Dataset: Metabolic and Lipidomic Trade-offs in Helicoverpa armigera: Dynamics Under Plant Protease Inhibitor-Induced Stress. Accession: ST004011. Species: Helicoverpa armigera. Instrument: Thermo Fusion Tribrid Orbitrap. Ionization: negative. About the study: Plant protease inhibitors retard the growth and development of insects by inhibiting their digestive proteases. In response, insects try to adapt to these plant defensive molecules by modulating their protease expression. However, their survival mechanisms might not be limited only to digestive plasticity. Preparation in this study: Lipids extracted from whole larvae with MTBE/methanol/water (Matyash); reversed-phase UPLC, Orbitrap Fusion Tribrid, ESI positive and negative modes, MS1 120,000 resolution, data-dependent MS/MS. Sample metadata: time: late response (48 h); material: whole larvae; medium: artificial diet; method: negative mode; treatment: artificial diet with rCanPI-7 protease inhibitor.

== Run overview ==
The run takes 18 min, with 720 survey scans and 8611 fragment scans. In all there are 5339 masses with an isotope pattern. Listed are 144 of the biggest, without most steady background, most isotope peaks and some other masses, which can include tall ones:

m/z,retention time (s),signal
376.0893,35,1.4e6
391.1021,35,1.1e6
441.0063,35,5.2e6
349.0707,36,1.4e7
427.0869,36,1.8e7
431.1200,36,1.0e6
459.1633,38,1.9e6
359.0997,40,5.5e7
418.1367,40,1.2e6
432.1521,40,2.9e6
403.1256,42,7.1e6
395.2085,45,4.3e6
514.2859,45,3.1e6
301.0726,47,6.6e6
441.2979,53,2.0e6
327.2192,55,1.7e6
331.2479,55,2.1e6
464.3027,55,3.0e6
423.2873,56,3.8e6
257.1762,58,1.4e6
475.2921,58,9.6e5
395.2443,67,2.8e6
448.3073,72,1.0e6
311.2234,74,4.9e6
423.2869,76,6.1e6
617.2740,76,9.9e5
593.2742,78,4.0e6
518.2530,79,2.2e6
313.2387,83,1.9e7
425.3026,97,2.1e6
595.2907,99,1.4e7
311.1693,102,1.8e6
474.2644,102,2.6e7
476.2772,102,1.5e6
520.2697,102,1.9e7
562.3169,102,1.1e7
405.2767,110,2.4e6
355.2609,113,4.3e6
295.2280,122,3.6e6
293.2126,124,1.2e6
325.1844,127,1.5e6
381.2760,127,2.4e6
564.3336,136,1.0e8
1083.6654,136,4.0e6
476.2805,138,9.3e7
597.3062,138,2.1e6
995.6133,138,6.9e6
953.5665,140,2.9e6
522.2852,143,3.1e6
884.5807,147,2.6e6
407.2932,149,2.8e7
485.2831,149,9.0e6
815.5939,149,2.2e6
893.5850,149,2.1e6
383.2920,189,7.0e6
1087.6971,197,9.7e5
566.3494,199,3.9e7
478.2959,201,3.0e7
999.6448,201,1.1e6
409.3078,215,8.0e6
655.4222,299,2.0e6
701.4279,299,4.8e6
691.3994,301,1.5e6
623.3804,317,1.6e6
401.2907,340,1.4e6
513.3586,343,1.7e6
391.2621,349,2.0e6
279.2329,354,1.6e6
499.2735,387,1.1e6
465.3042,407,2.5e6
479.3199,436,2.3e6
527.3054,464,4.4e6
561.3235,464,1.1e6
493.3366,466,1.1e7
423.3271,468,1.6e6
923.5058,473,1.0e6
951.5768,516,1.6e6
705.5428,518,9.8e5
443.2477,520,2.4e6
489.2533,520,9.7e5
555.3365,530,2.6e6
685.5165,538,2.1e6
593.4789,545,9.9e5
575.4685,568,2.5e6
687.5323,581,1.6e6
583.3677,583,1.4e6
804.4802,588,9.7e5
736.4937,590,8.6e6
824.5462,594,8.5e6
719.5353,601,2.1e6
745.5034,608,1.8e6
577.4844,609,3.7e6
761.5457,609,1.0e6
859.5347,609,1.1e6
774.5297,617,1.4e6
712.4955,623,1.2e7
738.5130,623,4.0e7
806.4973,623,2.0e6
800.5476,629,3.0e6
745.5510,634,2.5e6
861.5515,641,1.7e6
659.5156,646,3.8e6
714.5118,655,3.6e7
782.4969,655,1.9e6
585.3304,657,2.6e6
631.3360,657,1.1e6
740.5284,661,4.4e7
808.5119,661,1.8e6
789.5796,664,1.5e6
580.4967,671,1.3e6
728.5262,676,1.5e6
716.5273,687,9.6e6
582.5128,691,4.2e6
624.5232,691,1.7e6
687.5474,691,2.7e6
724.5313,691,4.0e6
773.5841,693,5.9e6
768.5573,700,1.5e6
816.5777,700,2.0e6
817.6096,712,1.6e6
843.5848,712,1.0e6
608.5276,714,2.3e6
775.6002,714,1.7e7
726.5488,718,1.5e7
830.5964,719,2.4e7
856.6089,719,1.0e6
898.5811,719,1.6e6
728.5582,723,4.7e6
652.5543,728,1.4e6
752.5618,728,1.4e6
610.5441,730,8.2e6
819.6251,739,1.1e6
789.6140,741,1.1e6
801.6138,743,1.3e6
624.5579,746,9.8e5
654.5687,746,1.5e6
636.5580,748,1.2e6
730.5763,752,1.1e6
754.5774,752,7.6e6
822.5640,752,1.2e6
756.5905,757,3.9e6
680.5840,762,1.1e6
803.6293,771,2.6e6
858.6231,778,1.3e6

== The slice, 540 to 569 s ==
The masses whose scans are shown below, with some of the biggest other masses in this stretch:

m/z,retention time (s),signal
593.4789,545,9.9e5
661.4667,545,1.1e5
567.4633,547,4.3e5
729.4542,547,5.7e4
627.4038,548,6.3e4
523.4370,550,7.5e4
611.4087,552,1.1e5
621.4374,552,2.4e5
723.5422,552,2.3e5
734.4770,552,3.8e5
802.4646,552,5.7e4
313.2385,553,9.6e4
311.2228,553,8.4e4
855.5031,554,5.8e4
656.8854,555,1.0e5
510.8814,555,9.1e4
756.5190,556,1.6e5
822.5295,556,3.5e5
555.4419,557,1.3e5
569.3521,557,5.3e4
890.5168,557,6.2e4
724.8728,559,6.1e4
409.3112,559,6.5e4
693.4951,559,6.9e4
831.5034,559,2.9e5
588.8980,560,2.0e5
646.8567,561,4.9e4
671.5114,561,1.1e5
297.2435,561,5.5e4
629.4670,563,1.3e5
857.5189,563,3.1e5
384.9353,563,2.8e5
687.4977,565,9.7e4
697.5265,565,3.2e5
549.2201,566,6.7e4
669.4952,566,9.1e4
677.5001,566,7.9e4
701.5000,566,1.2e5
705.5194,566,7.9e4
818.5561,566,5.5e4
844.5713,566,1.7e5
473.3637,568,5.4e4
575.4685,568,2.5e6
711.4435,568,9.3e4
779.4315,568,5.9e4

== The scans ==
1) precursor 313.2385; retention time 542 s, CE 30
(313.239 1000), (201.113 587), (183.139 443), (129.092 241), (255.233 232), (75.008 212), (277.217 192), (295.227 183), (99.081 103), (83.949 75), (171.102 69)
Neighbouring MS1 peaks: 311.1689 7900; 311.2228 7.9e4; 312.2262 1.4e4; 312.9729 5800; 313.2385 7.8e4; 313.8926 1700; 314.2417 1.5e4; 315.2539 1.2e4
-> Ion formula C18H33O4-; adduct and structure open. (p = 1.00).
Assigned peaks: 75.008 C2H3O3-; 99.081 C6H11O-; 129.092 C7H13O2- (loss of C11H20O2); 171.102 C9H15O3- (loss of C9H18O); 183.139 C11H19O2- (loss of C7H14O2); 201.113 C10H17O4- (loss of C8H16); 255.233 C16H31O2- (loss of C2H2O2); 277.217 C18H29O2- (loss of 2 H2O); 295.227 C18H31O3- (loss of H2O); 313.239 C18H33O4- precursor

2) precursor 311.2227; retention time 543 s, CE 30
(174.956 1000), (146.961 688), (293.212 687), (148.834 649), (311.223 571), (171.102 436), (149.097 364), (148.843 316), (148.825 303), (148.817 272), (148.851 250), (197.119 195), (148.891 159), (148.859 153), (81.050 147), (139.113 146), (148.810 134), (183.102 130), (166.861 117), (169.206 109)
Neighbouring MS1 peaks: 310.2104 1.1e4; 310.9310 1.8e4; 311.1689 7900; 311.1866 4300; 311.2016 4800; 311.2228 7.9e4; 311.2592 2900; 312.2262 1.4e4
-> Ion formula probably C18H31O4-. Much of the strong signal is not assigned to this ion.

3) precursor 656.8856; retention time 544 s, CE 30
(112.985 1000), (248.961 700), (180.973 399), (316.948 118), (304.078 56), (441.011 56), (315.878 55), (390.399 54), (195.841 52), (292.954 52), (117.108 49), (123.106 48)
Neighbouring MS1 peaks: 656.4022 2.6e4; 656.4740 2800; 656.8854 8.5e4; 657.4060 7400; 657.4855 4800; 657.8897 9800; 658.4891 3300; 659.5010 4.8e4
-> Likely inorganic or metal-containing ion. (p = 0.80)

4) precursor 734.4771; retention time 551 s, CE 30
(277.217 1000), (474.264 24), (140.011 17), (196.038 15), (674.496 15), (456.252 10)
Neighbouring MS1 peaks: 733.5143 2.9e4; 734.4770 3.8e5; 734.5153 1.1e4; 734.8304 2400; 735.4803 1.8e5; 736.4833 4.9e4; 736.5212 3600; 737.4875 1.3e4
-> phosphatidylethanolamine; PE 18:3_18:3; C41H70NO8P; [M-H]-.
Assigned peaks: 277.217 C18H29O2-

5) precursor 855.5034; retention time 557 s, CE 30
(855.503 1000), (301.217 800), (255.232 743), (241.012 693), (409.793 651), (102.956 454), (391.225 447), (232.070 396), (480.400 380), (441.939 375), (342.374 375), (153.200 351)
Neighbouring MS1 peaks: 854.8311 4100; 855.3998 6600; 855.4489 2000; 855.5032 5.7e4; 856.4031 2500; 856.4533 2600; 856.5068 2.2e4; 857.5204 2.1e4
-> Fragments are those of a phosphatidylinositol. Mass fits PI 16:0_20:5, C45H77O13P, as [M-H]-.
Assigned peaks: 241.012 C6H10O8P-; 255.232 C16H31O2-; 301.217 C20H29O2-; 480.400 C33H52O2-•; 855.503 C45H76O13P- precursor

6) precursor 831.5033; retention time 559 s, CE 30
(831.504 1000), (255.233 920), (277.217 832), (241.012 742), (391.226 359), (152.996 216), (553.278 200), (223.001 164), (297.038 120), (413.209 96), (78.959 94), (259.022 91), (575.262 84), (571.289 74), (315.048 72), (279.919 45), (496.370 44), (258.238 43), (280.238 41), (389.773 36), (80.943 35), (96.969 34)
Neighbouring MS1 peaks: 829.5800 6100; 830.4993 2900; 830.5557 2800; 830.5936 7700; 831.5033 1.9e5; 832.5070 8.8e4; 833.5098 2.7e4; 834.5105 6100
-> Lipid: PI 16:0_18:3 (C43H77O13P, [M-H]-).
Assigned peaks: 78.959 O3P-; 152.996 C3H6O5P-; 223.001 C6H8O7P-; 241.012 C6H10O8P-; 255.233 C16H31O2-; 259.022 C6H12O9P-; 277.217 C18H29O2-; 297.038 C9H14O9P-; 315.048 C9H16O10P-; 553.278 C25H46O11P-; 571.289 C25H48O12P-; 575.262 C27H44O11P-; 831.504 C43H76O13P- precursor

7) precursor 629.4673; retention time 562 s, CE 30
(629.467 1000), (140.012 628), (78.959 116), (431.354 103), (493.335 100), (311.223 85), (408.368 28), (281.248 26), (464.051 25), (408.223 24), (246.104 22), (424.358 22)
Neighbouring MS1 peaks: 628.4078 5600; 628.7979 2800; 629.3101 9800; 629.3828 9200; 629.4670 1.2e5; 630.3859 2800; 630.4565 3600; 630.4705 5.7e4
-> Ion C34H66N2O6P-, likely [M-H]- of C34H67N2O6P; structure open. (p = 0.94). Class: Organic phosphoric acids and derivatives.
Assigned peaks: 78.959 O3P-; 140.012 C2H7NO4P-; 281.248 C18H33O2-; 431.354 C28H47O3-; 629.467 C34H66N2O6P- precursor

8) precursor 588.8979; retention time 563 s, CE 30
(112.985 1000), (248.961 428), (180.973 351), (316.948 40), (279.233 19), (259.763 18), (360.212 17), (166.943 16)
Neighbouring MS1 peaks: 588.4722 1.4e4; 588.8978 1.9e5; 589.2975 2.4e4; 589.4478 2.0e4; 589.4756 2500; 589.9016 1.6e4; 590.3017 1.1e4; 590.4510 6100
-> Likely inorganic or metal-containing ion. (p = 0.80)

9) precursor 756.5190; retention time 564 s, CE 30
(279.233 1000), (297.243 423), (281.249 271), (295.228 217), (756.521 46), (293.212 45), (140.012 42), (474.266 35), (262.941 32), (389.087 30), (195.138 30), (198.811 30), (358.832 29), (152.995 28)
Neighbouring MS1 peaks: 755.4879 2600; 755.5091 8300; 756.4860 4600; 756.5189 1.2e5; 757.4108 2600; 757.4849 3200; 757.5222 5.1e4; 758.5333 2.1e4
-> Ion C41H75NO9P-, likely [M-H]- of C41H76NO9P; structure open. (p = 0.97).
Assigned peaks: 140.012 C2H7NO4P-; 279.233 C18H31O2-; 281.249 C18H33O2-; 293.212 C18H29O3-; 295.228 C18H31O3-; 297.243 C18H33O3-; 756.521 C41H75NO9P- precursor

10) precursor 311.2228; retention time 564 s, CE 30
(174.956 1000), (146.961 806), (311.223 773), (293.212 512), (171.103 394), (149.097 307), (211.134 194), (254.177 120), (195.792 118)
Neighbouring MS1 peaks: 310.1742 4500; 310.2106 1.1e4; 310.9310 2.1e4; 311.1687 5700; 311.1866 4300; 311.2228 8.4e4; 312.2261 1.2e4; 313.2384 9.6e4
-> Ion formula probably C18H31O4-.

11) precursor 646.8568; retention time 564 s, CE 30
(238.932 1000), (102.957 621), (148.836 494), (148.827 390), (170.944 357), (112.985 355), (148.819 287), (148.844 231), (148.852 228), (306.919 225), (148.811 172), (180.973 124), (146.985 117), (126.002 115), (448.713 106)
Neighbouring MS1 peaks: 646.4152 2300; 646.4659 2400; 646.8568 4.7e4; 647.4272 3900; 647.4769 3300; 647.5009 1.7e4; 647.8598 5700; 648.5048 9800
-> Likely inorganic or metal-containing ion. (p = 0.80)

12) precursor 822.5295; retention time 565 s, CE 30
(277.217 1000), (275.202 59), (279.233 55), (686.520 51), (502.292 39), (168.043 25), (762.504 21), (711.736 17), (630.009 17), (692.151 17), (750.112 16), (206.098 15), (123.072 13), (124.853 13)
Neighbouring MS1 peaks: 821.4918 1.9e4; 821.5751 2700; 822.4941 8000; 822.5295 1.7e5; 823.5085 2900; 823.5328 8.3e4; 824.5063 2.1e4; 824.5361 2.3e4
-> A weak lead: PC 36:6, C44H76NO8P, [M+HCOO]-. (p = 0.54).
Assigned peaks: 275.202 C18H27O2-; 277.217 C18H29O2-; 279.233 C18H31O2-

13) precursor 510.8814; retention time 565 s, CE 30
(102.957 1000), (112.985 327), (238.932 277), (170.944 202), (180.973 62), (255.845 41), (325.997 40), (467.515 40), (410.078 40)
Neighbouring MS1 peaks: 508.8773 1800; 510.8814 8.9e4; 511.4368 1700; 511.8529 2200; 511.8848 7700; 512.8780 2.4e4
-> Likely inorganic or metal-containing ion. (p = 0.80)

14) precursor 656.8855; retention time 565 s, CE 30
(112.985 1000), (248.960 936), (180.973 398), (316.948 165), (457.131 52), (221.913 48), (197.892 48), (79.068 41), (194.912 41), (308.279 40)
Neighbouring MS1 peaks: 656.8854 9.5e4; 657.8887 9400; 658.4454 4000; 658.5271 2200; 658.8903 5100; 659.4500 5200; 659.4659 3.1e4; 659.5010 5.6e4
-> Likely inorganic or metal-containing ion. (p = 0.80)

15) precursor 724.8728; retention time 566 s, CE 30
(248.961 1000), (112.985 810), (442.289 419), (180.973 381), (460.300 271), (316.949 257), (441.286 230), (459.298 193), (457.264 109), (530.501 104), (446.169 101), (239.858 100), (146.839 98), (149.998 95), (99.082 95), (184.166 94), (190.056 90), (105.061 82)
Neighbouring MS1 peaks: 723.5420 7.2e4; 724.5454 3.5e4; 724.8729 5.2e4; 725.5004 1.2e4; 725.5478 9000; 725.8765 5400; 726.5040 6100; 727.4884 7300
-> Probably not a sample metabolite as such: salt cluster ion, C11H7O18F6Na8-. (p = 0.85)

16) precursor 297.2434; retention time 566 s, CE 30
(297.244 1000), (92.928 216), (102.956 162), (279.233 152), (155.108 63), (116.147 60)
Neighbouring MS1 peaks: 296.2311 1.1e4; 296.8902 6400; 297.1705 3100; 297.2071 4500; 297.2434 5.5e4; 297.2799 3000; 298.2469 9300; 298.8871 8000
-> Ion formula C18H33O3-; adduct and structure open.

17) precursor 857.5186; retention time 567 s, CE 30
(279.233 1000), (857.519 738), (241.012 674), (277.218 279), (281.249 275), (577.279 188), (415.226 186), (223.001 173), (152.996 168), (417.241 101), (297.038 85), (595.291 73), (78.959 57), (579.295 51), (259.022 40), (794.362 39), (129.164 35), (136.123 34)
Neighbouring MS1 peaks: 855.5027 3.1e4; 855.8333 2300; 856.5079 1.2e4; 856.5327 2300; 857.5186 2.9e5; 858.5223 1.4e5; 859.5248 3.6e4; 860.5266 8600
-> Fragments are those of a phosphatidylinositol. Mass fits PI 18:2_18:2, C45H79O13P, as [M-H]-. Double-bond positions are not determined.
Assigned peaks: 78.959 O3P-; 152.996 C3H6O5P-; 223.001 C6H8O7P-; 241.012 C6H10O8P-; 277.218 C18H29O2-; 279.233 C18H31O2-; 281.249 C18H33O2-; 297.038 C9H14O9P-; 577.279 C27H46O11P-; 579.295 C27H48O11P-; 595.291 C27H48O12P-; 857.519 C45H78O13P- precursor

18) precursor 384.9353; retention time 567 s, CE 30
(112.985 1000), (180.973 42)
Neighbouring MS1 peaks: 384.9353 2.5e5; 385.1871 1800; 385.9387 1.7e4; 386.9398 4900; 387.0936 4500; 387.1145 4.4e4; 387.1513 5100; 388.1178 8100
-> Probably not a sample metabolite as such: salt cluster ion, C6O6F9Na2-. (p = 0.96)

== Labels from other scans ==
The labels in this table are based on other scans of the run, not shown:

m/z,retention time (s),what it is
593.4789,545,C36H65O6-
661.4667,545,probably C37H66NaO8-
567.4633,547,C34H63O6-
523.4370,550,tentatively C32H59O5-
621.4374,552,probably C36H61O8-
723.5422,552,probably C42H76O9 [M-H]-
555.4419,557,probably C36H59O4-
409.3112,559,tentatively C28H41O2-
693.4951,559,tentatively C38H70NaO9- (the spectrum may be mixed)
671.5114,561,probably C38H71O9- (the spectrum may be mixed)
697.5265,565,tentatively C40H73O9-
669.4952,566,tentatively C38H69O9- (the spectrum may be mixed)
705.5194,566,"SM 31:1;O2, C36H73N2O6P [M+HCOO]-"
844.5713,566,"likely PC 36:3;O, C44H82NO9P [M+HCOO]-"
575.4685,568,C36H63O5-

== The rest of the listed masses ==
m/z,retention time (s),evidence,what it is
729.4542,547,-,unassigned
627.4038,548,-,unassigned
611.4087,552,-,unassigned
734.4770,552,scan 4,"PE 18:3_18:3, C41H70NO8P [M-H]-"
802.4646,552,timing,probably [M-H+HCOONa]- of the molecule that gives 734.4770 (PE 18:3_18:3)
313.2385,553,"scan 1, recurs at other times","C18H33O4- (perhaps background, or a peak's tail)"
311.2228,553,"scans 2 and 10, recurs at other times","tentatively C18H31O4- (the spectrum may be mixed) (perhaps background, or a peak's tail)"
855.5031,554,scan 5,"PI 16:0_20:5, C45H77O13P [M-H]-"
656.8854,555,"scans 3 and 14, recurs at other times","probably an inorganic or metal-containing ion (perhaps background, or a peak's tail)"
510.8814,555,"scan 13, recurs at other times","probably an inorganic or metal-containing ion (perhaps background, or a peak's tail)"
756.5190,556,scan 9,probably C41H76NO9P [M-H]-
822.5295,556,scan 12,"tentatively PC 36:6, C44H76NO8P [M+HCOO]-"
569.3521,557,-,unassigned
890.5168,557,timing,probably [M+HCOO+HCOONa]- of the molecule that gives 822.5295 (tentatively PC 36:6)
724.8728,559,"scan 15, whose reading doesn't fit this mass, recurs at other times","unassigned (perhaps background, or a peak's tail)"
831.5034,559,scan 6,"PI 16:0_18:3, C43H77O13P [M-H]-"
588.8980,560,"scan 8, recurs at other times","probably an inorganic or metal-containing ion (perhaps background, or a peak's tail)"
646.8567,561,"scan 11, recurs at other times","probably an inorganic or metal-containing ion (perhaps background, or a peak's tail)"
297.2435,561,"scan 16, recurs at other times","probably C18H33O3- (perhaps background, or a peak's tail)"
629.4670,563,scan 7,probably C34H67N2O6P [M-H]-
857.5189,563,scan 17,"PI 18:2_18:2, C45H79O13P [M-H]-"
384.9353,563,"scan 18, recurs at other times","probably a salt cluster ion (perhaps background, or a peak's tail)"
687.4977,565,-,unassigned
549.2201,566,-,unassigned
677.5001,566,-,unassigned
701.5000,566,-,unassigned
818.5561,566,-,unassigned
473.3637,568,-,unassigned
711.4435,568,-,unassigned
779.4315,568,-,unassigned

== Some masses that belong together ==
- At 552 s, 2 masses probably come from one molecule, PE 18:3_18:3 (C41H70NO8P): 734.4770 [M-H]- and 802.4646 [M-H+HCOONa]-.
- At 556 s, 2 masses probably come from one molecule, tentatively PC 36:6 (C44H76NO8P): 822.5295 [M+HCOO]- and 890.5168 [M+HCOO+HCOONa]-.